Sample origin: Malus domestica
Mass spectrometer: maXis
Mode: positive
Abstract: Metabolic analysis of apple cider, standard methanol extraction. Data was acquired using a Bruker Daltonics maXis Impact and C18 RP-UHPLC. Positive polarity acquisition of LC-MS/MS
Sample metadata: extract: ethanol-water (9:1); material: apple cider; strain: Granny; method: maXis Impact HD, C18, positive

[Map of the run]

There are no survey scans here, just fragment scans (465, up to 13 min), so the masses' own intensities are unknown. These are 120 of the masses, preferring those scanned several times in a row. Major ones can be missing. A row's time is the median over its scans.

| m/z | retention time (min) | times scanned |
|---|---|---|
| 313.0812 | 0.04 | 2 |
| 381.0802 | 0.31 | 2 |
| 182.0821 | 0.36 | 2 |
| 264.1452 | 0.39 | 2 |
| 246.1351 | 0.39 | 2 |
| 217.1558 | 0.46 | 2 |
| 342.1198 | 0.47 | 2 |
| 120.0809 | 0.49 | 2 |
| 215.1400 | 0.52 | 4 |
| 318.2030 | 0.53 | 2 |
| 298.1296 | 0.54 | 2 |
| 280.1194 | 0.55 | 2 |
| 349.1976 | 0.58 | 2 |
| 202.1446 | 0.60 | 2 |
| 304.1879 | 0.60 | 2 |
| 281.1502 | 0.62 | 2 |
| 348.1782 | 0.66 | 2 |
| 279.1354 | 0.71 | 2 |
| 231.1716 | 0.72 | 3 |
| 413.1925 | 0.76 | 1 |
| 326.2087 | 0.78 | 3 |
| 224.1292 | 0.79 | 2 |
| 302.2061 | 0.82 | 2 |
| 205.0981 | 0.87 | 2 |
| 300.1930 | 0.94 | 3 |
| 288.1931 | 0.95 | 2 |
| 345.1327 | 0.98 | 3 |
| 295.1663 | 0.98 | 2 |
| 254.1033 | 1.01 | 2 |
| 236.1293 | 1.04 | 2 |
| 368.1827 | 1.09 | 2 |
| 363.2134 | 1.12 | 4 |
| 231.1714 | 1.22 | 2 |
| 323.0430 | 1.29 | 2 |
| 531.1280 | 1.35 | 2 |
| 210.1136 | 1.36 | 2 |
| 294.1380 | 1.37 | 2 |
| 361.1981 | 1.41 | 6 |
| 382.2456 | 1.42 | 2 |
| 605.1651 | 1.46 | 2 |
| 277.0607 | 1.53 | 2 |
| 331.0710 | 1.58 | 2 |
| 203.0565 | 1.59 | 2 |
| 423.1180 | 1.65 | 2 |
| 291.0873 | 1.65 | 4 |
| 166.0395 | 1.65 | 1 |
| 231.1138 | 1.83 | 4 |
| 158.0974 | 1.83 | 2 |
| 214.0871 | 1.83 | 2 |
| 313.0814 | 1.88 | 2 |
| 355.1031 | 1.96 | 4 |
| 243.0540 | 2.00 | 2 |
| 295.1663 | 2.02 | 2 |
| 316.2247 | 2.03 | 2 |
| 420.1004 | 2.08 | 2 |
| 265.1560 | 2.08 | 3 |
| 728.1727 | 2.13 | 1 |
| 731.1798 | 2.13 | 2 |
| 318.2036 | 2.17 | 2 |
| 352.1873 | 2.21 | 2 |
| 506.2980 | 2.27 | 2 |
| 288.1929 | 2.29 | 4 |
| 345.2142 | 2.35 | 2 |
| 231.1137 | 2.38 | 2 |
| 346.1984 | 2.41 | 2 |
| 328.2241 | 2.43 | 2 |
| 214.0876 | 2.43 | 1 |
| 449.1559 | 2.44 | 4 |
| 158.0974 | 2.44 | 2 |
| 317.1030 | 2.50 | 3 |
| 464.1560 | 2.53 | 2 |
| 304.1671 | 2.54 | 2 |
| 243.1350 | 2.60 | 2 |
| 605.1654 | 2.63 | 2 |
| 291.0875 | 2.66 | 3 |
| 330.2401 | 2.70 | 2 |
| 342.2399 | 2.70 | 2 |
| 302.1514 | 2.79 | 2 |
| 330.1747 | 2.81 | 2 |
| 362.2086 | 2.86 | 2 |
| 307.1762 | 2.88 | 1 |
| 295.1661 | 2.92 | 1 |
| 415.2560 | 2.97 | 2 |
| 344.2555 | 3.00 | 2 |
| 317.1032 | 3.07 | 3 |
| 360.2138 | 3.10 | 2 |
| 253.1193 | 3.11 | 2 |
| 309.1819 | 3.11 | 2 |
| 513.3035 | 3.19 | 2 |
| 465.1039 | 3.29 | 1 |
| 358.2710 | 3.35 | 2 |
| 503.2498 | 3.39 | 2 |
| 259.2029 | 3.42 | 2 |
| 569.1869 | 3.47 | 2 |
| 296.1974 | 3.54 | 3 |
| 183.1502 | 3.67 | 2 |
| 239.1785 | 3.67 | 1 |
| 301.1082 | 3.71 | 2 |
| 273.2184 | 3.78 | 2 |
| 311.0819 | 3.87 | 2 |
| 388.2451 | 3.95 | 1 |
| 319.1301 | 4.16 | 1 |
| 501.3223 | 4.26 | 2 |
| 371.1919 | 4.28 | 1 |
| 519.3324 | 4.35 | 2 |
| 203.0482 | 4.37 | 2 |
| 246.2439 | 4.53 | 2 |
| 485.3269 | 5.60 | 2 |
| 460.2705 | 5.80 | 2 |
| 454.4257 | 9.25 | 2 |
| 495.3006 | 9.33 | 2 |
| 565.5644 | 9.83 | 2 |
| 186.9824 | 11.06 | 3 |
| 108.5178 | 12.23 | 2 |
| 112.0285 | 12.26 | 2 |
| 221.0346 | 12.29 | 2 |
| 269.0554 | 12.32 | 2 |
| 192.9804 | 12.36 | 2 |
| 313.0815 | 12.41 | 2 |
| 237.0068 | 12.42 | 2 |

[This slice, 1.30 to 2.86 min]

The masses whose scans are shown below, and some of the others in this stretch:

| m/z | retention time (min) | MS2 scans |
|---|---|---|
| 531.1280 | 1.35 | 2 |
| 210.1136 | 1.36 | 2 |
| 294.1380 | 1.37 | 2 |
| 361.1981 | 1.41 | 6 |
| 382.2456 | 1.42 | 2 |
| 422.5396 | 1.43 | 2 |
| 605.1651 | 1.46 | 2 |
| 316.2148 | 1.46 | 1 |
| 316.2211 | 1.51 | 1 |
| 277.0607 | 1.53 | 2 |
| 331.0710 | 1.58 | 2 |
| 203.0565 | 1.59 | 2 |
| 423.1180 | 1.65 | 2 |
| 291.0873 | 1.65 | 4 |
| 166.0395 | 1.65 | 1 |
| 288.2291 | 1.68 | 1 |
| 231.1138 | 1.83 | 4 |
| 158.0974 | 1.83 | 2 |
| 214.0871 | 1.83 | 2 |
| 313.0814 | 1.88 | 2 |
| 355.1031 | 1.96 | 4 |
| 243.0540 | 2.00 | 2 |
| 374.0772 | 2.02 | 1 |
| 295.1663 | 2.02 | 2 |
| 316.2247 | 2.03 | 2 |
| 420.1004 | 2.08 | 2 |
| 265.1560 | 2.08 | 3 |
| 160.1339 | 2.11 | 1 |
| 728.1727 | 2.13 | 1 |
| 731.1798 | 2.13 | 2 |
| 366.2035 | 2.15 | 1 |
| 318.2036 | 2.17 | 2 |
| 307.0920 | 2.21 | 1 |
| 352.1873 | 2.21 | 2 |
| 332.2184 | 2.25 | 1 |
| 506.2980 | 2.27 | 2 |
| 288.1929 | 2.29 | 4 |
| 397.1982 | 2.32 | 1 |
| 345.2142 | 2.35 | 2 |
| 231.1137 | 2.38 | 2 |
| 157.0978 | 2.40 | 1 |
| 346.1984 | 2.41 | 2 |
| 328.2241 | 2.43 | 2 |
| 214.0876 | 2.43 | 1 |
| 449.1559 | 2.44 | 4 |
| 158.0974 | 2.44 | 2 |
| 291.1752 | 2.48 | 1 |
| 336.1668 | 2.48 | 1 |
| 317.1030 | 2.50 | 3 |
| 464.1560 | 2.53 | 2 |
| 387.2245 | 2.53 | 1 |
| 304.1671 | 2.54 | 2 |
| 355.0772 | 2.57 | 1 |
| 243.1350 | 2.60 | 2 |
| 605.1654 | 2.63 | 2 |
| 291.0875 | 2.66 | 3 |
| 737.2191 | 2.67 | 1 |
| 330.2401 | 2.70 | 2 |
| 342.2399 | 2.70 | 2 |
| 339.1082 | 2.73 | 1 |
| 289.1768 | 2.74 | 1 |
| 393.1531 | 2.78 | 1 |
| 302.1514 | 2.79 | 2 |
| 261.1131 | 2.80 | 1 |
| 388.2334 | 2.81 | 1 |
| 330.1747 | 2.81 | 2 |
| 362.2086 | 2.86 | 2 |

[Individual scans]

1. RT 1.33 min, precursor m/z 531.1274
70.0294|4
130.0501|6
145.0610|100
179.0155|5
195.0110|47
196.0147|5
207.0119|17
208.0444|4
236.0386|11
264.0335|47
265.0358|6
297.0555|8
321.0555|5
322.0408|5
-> Small ions: 145.0610 C5H9N2O3+, 130.0501 C5H8NO3+. No confident formula. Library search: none.

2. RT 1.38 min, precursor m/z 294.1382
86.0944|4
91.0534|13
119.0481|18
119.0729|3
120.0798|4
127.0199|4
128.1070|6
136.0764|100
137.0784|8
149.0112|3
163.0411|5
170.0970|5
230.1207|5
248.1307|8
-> Small ions: 136.0764 C8H10NO+, 128.1070 C7H14NO+. Commonly read as 136.0764 (tyrosine immonium), though other structures fit. No confident formula. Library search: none.

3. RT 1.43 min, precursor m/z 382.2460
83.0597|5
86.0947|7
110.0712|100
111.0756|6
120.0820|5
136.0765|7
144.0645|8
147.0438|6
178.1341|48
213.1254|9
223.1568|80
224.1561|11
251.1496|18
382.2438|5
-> Likely formula C18H31N5O4 ([M+H]+, ion C18H32N5O4+).
Peak assignments: 382.2438 = C18H32N5O4+ (precursor); 251.1496 = C12H19N4O2+; 223.1568 = C13H21NO2+•; 178.1341 = C10H16N3+; 147.0438 = C9H7O2+; 136.0765 = C8H10NO+; 110.0712 = C5H8N3+; 83.0597 = C4H7N2+
Candidates for C18H31N5O4 [M+H]+, with the chance of each: CC(C)CC(NC(=O)C(CC(C)C)NC(=O)C(N)Cc1cnc[nH]1)C(=O)O, p=16%; CCC(C)C(NC(=O)C(CC(C)C)NC(=O)C(N)Cc1cnc[nH]1)C(=O)O, p=8%; CCC(C)C(NC(=O)C(NC(=O)C(N)Cc1cnc[nH]1)C(C)CC)C(=O)O, p=8%; CCC(C)C(NC(=O)C(N)Cc1cnc[nH]1)C(=O)NC(CC(C)C)C(=O)O, p=6%; other, p=62%

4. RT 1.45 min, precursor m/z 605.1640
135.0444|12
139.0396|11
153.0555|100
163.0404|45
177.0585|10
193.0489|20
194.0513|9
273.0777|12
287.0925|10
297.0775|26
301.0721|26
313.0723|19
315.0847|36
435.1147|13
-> Small ions: 139.0396 C7H7O3+. Candidate ion formulas, none certain: C19H35N4O14P2+, score 0.36. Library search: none.

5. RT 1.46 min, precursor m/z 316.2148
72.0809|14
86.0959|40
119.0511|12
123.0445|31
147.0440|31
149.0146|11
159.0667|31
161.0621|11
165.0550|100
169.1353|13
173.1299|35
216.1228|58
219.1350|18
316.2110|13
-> Small ions: 159.0667 C8H7N4+, 86.0959 C5H12N+, 72.0809 C4H10N+. Commonly read as 86.0959 (leucine or isoleucine immonium), though other structures fit. No confident formula. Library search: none.

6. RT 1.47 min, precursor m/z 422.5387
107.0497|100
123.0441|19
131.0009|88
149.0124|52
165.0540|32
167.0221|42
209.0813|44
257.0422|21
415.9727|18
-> Small ions: 123.0441 C7H7O2+, 107.0497 C7H7O+. No confident formula. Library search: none.

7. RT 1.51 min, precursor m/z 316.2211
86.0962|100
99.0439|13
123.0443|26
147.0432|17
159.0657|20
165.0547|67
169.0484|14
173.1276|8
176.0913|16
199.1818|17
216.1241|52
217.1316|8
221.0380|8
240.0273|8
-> Small ions: 99.0439 C5H7O2+, 86.0962 C5H12N+. Commonly read as 86.0962 (leucine or isoleucine immonium), though other structures fit. No confident formula. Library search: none.

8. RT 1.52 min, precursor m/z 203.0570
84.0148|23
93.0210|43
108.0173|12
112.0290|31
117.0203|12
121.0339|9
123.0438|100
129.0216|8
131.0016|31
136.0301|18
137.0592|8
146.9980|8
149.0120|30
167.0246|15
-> Small ions: 123.0438 C7H7O2+. No confident formula. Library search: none.

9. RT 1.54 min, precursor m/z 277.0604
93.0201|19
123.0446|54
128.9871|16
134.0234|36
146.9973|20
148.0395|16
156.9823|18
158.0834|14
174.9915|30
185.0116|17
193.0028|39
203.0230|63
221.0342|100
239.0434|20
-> Reads as metal adduct ion.

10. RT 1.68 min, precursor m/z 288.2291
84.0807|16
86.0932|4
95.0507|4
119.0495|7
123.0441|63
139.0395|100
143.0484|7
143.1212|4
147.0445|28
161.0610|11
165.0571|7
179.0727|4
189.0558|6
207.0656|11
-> Small ions: 84.0807 C5H10N+. Commonly read as 84.0807 (lysine or pipecolate immonium), though other structures fit. No confident formula. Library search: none.

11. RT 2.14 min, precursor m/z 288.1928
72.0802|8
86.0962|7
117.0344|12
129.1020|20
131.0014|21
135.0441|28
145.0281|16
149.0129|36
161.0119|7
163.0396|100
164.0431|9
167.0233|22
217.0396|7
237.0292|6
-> Small ions: 129.1020 C6H13N2O+, 86.0962 C5H12N+, 72.0802 C4H10N+. No confident formula. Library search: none.

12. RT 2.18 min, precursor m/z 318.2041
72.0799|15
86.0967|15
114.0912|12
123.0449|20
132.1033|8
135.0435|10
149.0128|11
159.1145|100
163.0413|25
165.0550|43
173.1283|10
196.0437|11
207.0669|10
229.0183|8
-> Small ions: 114.0912 C6H12NO+, 86.0967 C5H12N+. Commonly read as 86.0967 (leucine or isoleucine immonium), though other structures fit. No confident formula. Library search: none.

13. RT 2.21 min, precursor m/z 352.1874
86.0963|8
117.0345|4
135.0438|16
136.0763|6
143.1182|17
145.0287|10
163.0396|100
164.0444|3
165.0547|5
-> Small ions: 143.1182 C7H15N2O+, 136.0763 C8H10NO+, 86.0963 C5H12N+. Candidate ion formulas, none certain: C17H26N3O5+, score 0.13. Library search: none.

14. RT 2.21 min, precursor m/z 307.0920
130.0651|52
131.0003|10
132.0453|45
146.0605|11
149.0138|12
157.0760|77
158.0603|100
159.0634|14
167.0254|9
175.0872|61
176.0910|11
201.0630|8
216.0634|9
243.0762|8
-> Small ions: 157.0760 C10H9N2+, 130.0651 C9H8N+. Commonly read as 130.0651 (indole methylene), though other structures fit. No confident formula. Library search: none.

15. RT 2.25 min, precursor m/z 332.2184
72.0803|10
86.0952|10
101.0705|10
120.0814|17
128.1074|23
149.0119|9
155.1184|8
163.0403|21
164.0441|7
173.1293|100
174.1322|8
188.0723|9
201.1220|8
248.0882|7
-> Likely formula C15H29N3O5 ([M+H]+, ion C15H30N3O5+).
Peak assignments: 173.1293 = C8H17N2O2+; 155.1184 = C8H15N2O+; 128.1074 = C7H14NO+; 120.0814 = C8H10N+; 101.0705 = C4H9N2O+; 72.0803 = C4H10N+
Candidates for C15H29N3O5 [M+H]+, with the chance of each: Thr-Val-Ile, CCC(C)C(NC(=O)C(NC(=O)C(N)C(C)O)C(C)C)C(=O)O, p=19%; Thr-Val-Leu, CC(C)CC(NC(=O)C(NC(=O)C(N)C(C)O)C(C)C)C(=O)O, p=17%; other, p=64%

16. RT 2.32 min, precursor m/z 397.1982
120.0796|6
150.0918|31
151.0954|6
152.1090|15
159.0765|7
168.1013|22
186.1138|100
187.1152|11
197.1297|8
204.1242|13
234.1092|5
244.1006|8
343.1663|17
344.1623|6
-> Losses from the precursor: 3 H2O to 343.1663. Small ions: 159.0765 C6H11N2O3+, 150.0918 C9H12NO+. No confident formula. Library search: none.

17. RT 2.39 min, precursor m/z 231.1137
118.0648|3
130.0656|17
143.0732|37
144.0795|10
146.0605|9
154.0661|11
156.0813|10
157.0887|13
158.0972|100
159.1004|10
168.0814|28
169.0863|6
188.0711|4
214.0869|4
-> C13H14N2O2, seen as [M+H]+. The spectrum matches Tetrahydroharman-3-carboxylic acid, O=C(O)C1Cc2c([nH]c3ccccc23)C(C)N1 (MSI level 2). No standard was run, so an isomer is possible.
Peak assignments: 214.0869 = C13H12NO2+ (NH3 lost); 188.0711 = C11H10NO2+ (C2H5N lost); 168.0814 = C12H10N+ (CH5NO2 lost); 158.0972 = C11H12N+ (C2H3NO2 lost); 157.0887 = C11H11N+•; 156.0813 = C11H10N+ (C2H5NO2 lost); 154.0661 = C11H8N+ (C2H7NO2 lost); 146.0605 = C9H8NO+ (C4H7NO lost); 143.0732 = C10H9N+•; 130.0656 = C9H8N+ indolylmethyl (quinolinium); 118.0648 = C8H8N+

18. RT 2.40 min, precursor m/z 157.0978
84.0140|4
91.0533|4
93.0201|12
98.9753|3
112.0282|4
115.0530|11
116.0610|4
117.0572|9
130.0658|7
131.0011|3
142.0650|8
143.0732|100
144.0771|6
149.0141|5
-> No confident formula. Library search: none.

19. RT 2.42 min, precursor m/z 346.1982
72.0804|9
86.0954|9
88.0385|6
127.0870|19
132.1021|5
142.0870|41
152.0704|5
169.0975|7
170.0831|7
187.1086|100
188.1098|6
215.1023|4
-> Tentatively Asp-Val-Leu, CC(C)CC(NC(=O)C(NC(=O)C(N)CC(=O)O)C(C)C)C(=O)O or a related isomer (C15H27N3O6, [M+H]+). Class: Polypeptides.
Peak assignments: 187.1086 = C8H15N2O3+; 169.0975 = C8H13N2O2+; 152.0704 = C8H10NO2+; 142.0870 = C7H12NO2+; 132.1021 = C6H14NO2+; 127.0870 = C6H11N2O+; 88.0385 = C3H6NO2+; 72.0804 = C4H10N+
Candidates for C15H27N3O6 [M+H]+, with the chance of each: Asp-Val-Leu, CC(C)CC(NC(=O)C(NC(=O)C(N)CC(=O)O)C(C)C)C(=O)O, p=18%; Asp-Val-Ile, CCC(C)C(NC(=O)C(NC(=O)C(N)CC(=O)O)C(C)C)C(=O)O, p=8%; other, p=74%

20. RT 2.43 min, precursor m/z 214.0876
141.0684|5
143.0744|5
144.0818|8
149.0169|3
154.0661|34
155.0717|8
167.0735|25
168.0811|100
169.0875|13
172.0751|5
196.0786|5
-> Elutes with scan 17, and together they fit one molecule, C13H14N2O2, as [M+H]+ there and [M+H-NH3]+ here. That would make the ion C13H12NO2+.
Peak assignments: 172.0751 = C11H10NO+ (C2H2O lost); 168.0811 = C12H10N+ (CH2O2 lost); 167.0735 = C12H9N+•; 154.0661 = C11H8N+ (C2H4O2 lost); 144.0818 = C10H10N+ (C3H2O2 lost)

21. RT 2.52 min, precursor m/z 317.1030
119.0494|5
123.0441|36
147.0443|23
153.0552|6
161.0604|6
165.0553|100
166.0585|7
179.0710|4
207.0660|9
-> Level 3: related to the [M+H]+ ion of 3`,4,4`,5,7-Pentahydroxyflavan, Oc1cc(O)c2c(c1)OC(c1ccc(O)c(O)c1)CC2O, with +C2H2 (+26.0157 Da). So [M+H]+ of C17H16O6. Probably C2H2 more (two carbons and a double bond); the site is not known. The link is tentative.
Peak assignments: 207.0660 = C11H11O4+; 179.0710 = C10H11O3+; 165.0553 = C9H9O3+; 161.0604 = C10H9O2+; 153.0552 = C8H9O3+; 147.0443 = C9H7O2+; 123.0441 = C7H7O2+; 119.0494 = C8H7O+

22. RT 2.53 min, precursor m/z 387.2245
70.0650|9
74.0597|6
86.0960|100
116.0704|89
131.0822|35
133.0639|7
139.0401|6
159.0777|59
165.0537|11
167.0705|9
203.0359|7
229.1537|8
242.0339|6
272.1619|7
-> Likely formula C17H30N4O6 ([M+H]+, ion C17H31N4O6+).
Peak assignments: 167.0705 = C9H11O3+; 165.0537 = C7H7N3O2+•; 139.0401 = C7H7O3+; 131.0822 = C5H11N2O2+; 116.0704 = C5H10NO2+; 86.0960 = C5H12N+; 74.0597 = C3H8NO+; 70.0650 = C4H8N+

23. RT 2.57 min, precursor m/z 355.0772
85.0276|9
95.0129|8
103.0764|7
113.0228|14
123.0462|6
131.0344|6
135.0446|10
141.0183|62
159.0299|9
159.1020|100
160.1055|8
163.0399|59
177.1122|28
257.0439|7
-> Small ions: 141.0183 C6H5O4+, 113.0228 C5H5O3+, 95.0129 C5H3O2+. No confident formula. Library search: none.

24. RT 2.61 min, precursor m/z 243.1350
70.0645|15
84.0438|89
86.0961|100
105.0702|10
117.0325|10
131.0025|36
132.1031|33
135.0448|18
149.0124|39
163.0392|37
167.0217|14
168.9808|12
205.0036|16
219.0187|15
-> Likely formula C11H18N2O4 ([M+H]+, ion C11H19N2O4+).
Peak assignments: 135.0448 = C8H7O2+; 105.0702 = C8H9+; 86.0961 = C5H12N+; 84.0438 = C4H6NO+; 70.0645 = C4H8N+

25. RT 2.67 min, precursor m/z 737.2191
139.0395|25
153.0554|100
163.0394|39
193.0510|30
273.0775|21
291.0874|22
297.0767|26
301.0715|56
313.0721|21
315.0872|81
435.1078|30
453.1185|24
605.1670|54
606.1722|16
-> Small ions: 153.0554 C8H9O3+, 139.0395 C7H7O3+. No confident formula. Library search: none.

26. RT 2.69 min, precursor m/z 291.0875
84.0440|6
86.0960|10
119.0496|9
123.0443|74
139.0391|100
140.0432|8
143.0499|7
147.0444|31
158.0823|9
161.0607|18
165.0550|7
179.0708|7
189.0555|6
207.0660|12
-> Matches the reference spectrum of epicatechin. Formula C15H14O6, ion [M+H]+, structure Oc1cc(O)c2c(c1)OC(c1ccc(O)c(O)c1)C(O)C2. The spectrum does not separate it from 3`,4,4`,5,7-Pentahydroxyflavan (Oc1cc(O)c2c(c1)OC(c1ccc(O)c(O)c1)CC2O).
Peak assignments: 207.0660 = C11H11O4+ (C4H4O2 lost); 189.0555 = C11H9O3+; 179.0708 = C10H11O3+; 165.0550 = C9H9O3+; 161.0607 = C10H9O2+; 147.0444 = C9H7O2+; 143.0499 = C10H7O+; 139.0391 = C7H7O3+; 123.0443 = C7H7O2+; 119.0496 = C8H7O+

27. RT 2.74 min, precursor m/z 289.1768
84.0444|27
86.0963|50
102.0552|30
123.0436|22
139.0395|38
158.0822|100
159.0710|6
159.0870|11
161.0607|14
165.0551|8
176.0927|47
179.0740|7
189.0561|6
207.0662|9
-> Likely formula C13H24N2O5 ([M+H]+, ion C13H25N2O5+).
Peak assignments: 176.0927 = C7H14NO4+; 161.0607 = C10H9O2+; 158.0822 = C7H12NO3+; 139.0395 = C7H7O3+; 123.0436 = C7H7O2+; 102.0552 = C4H8NO2+; 86.0963 = C5H12N+; 84.0444 = C4H6NO+
Candidates for C13H24N2O5 [M+H]+, with the chance of each: CCOC(=O)C(CCC(=O)O)NC(=O)C(N)C(C)CC (in silico), p=13%; other, p=87%

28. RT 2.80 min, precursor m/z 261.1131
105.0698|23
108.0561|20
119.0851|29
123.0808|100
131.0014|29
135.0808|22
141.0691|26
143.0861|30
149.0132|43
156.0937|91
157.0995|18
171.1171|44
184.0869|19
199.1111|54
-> Composition C15H17O4+; not identified further.
Peak assignments: 199.1111 = C14H15O+ (CH2O3 lost); 171.1171 = C13H15+ (C2H2O4 lost); 156.0937 = C12H12+•; 143.0861 = C11H11+; 141.0691 = C11H9+; 135.0808 = C9H11O+; 123.0808 = C8H11O+; 119.0851 = C9H11+; 108.0561 = C7H8O+•; 105.0698 = C8H9+

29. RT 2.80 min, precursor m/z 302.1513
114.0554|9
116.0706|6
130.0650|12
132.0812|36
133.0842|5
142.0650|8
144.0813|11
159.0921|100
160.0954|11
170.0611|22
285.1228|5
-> [M+H]+ of C16H19N3O3. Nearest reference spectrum trp-pro, C(c1c[nH]c2ccccc12)C(N)C(=O)N1CCCC1C(=O)O; the fit is partial, so an isomer is as likely.
Peak assignments: 285.1228 = C16H17N2O3+ (NH3 lost); 170.0611 = C11H8NO+; 159.0921 = C10H11N2+; 144.0813 = C10H10N+; 132.0812 = C9H10N+

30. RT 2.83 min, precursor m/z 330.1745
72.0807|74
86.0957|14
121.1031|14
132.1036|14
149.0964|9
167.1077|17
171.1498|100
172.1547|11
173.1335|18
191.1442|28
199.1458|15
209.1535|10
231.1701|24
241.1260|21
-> Composition C16H28NO4S+; not identified further. This scan alone may not settle the call.

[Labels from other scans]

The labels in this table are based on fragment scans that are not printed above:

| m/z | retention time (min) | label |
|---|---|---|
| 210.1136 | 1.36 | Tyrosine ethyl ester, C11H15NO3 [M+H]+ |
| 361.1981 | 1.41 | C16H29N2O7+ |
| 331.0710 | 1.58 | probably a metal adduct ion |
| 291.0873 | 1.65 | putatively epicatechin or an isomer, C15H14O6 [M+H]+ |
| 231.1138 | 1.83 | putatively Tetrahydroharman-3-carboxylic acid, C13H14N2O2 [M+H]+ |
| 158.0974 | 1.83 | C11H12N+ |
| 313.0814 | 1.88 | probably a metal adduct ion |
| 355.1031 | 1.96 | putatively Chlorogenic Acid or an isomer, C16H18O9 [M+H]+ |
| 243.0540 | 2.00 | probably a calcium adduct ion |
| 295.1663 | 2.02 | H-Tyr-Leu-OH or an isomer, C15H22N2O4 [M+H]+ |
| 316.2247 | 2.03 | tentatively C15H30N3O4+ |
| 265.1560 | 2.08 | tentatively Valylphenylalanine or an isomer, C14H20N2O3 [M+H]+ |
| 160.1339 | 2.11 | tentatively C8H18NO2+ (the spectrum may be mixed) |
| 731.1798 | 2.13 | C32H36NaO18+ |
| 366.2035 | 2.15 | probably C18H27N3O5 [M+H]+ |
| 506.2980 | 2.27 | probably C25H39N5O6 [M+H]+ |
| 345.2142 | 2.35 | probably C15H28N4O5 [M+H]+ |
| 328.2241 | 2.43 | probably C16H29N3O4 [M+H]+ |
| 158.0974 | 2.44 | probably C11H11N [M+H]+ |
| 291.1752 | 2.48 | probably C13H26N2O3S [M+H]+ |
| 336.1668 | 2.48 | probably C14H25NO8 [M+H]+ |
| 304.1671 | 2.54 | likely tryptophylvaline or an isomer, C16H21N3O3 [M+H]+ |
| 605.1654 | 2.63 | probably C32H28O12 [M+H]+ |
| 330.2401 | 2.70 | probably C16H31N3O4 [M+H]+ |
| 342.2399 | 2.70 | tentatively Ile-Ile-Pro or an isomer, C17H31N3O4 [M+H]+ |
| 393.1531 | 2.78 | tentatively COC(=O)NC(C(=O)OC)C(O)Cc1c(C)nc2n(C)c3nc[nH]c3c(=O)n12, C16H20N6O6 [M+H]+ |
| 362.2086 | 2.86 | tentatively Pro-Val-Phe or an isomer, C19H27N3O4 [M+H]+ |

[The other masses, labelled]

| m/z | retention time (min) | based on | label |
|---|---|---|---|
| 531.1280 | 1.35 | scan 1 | unknown |
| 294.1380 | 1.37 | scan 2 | unknown |
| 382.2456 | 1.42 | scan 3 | probably C18H31N5O4 [M+H]+ |
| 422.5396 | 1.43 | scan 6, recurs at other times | unknown (perhaps background, or a peak's tail) |
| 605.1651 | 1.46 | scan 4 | unknown |
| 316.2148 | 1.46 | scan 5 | unknown |
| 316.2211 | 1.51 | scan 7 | unknown |
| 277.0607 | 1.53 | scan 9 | probably a metal adduct ion |
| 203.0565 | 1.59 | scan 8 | unknown |
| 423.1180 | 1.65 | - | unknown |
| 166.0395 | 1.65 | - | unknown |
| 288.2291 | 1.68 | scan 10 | unknown |
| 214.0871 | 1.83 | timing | probably [M+H-NH3]+ of the molecule that gives 231.1138 (putatively Tetrahydroharman-3-carboxylic acid) |
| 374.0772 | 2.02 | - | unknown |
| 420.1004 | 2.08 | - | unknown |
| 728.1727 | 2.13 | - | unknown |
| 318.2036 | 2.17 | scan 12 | unknown |
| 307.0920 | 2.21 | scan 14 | unknown |
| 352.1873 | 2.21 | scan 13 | unknown |
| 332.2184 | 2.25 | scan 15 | probably C15H29N3O5 [M+H]+ |
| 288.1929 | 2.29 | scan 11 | unknown |
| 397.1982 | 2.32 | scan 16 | unknown |
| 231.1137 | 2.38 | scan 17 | putatively Tetrahydroharman-3-carboxylic acid, C13H14N2O2 [M+H]+ |
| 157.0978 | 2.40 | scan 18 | unknown |
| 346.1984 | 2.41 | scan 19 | tentatively Asp-Val-Leu or an isomer, C15H27N3O6 [M+H]+ |
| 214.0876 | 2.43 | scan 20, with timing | probably [M+H-NH3]+ of the molecule that gives 231.1137 (putatively Tetrahydroharman-3-carboxylic acid) |
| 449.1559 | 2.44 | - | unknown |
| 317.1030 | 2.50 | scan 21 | probably C17H16O6 [M+H]+ |
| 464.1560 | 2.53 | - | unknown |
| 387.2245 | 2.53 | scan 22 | probably C17H30N4O6 [M+H]+ |
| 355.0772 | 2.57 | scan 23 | unknown |
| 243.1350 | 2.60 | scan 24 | probably C11H18N2O4 [M+H]+ |
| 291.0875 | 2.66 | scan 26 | putatively epicatechin or an isomer, C15H14O6 [M+H]+ |
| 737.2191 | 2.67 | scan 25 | unknown |
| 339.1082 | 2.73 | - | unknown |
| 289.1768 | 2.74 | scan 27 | probably C13H24N2O5 [M+H]+ |
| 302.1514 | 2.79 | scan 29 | tentatively trp-pro or an isomer, C16H19N3O3 [M+H]+ |
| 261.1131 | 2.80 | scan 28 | C15H17O4+ |
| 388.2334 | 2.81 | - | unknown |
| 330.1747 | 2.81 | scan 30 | probably C16H28NO4S+ |

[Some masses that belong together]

- At 1.83 min, 2 masses probably come from one molecule, putatively Tetrahydroharman-3-carboxylic acid (C13H14N2O2): 231.1138 [M+H]+ and 214.0871 [M+H-NH3]+.
- At 2.38 min, 2 masses probably come from one molecule, putatively Tetrahydroharman-3-carboxylic acid (C13H14N2O2): 231.1137 [M+H]+ and 214.0876 [M+H-NH3]+.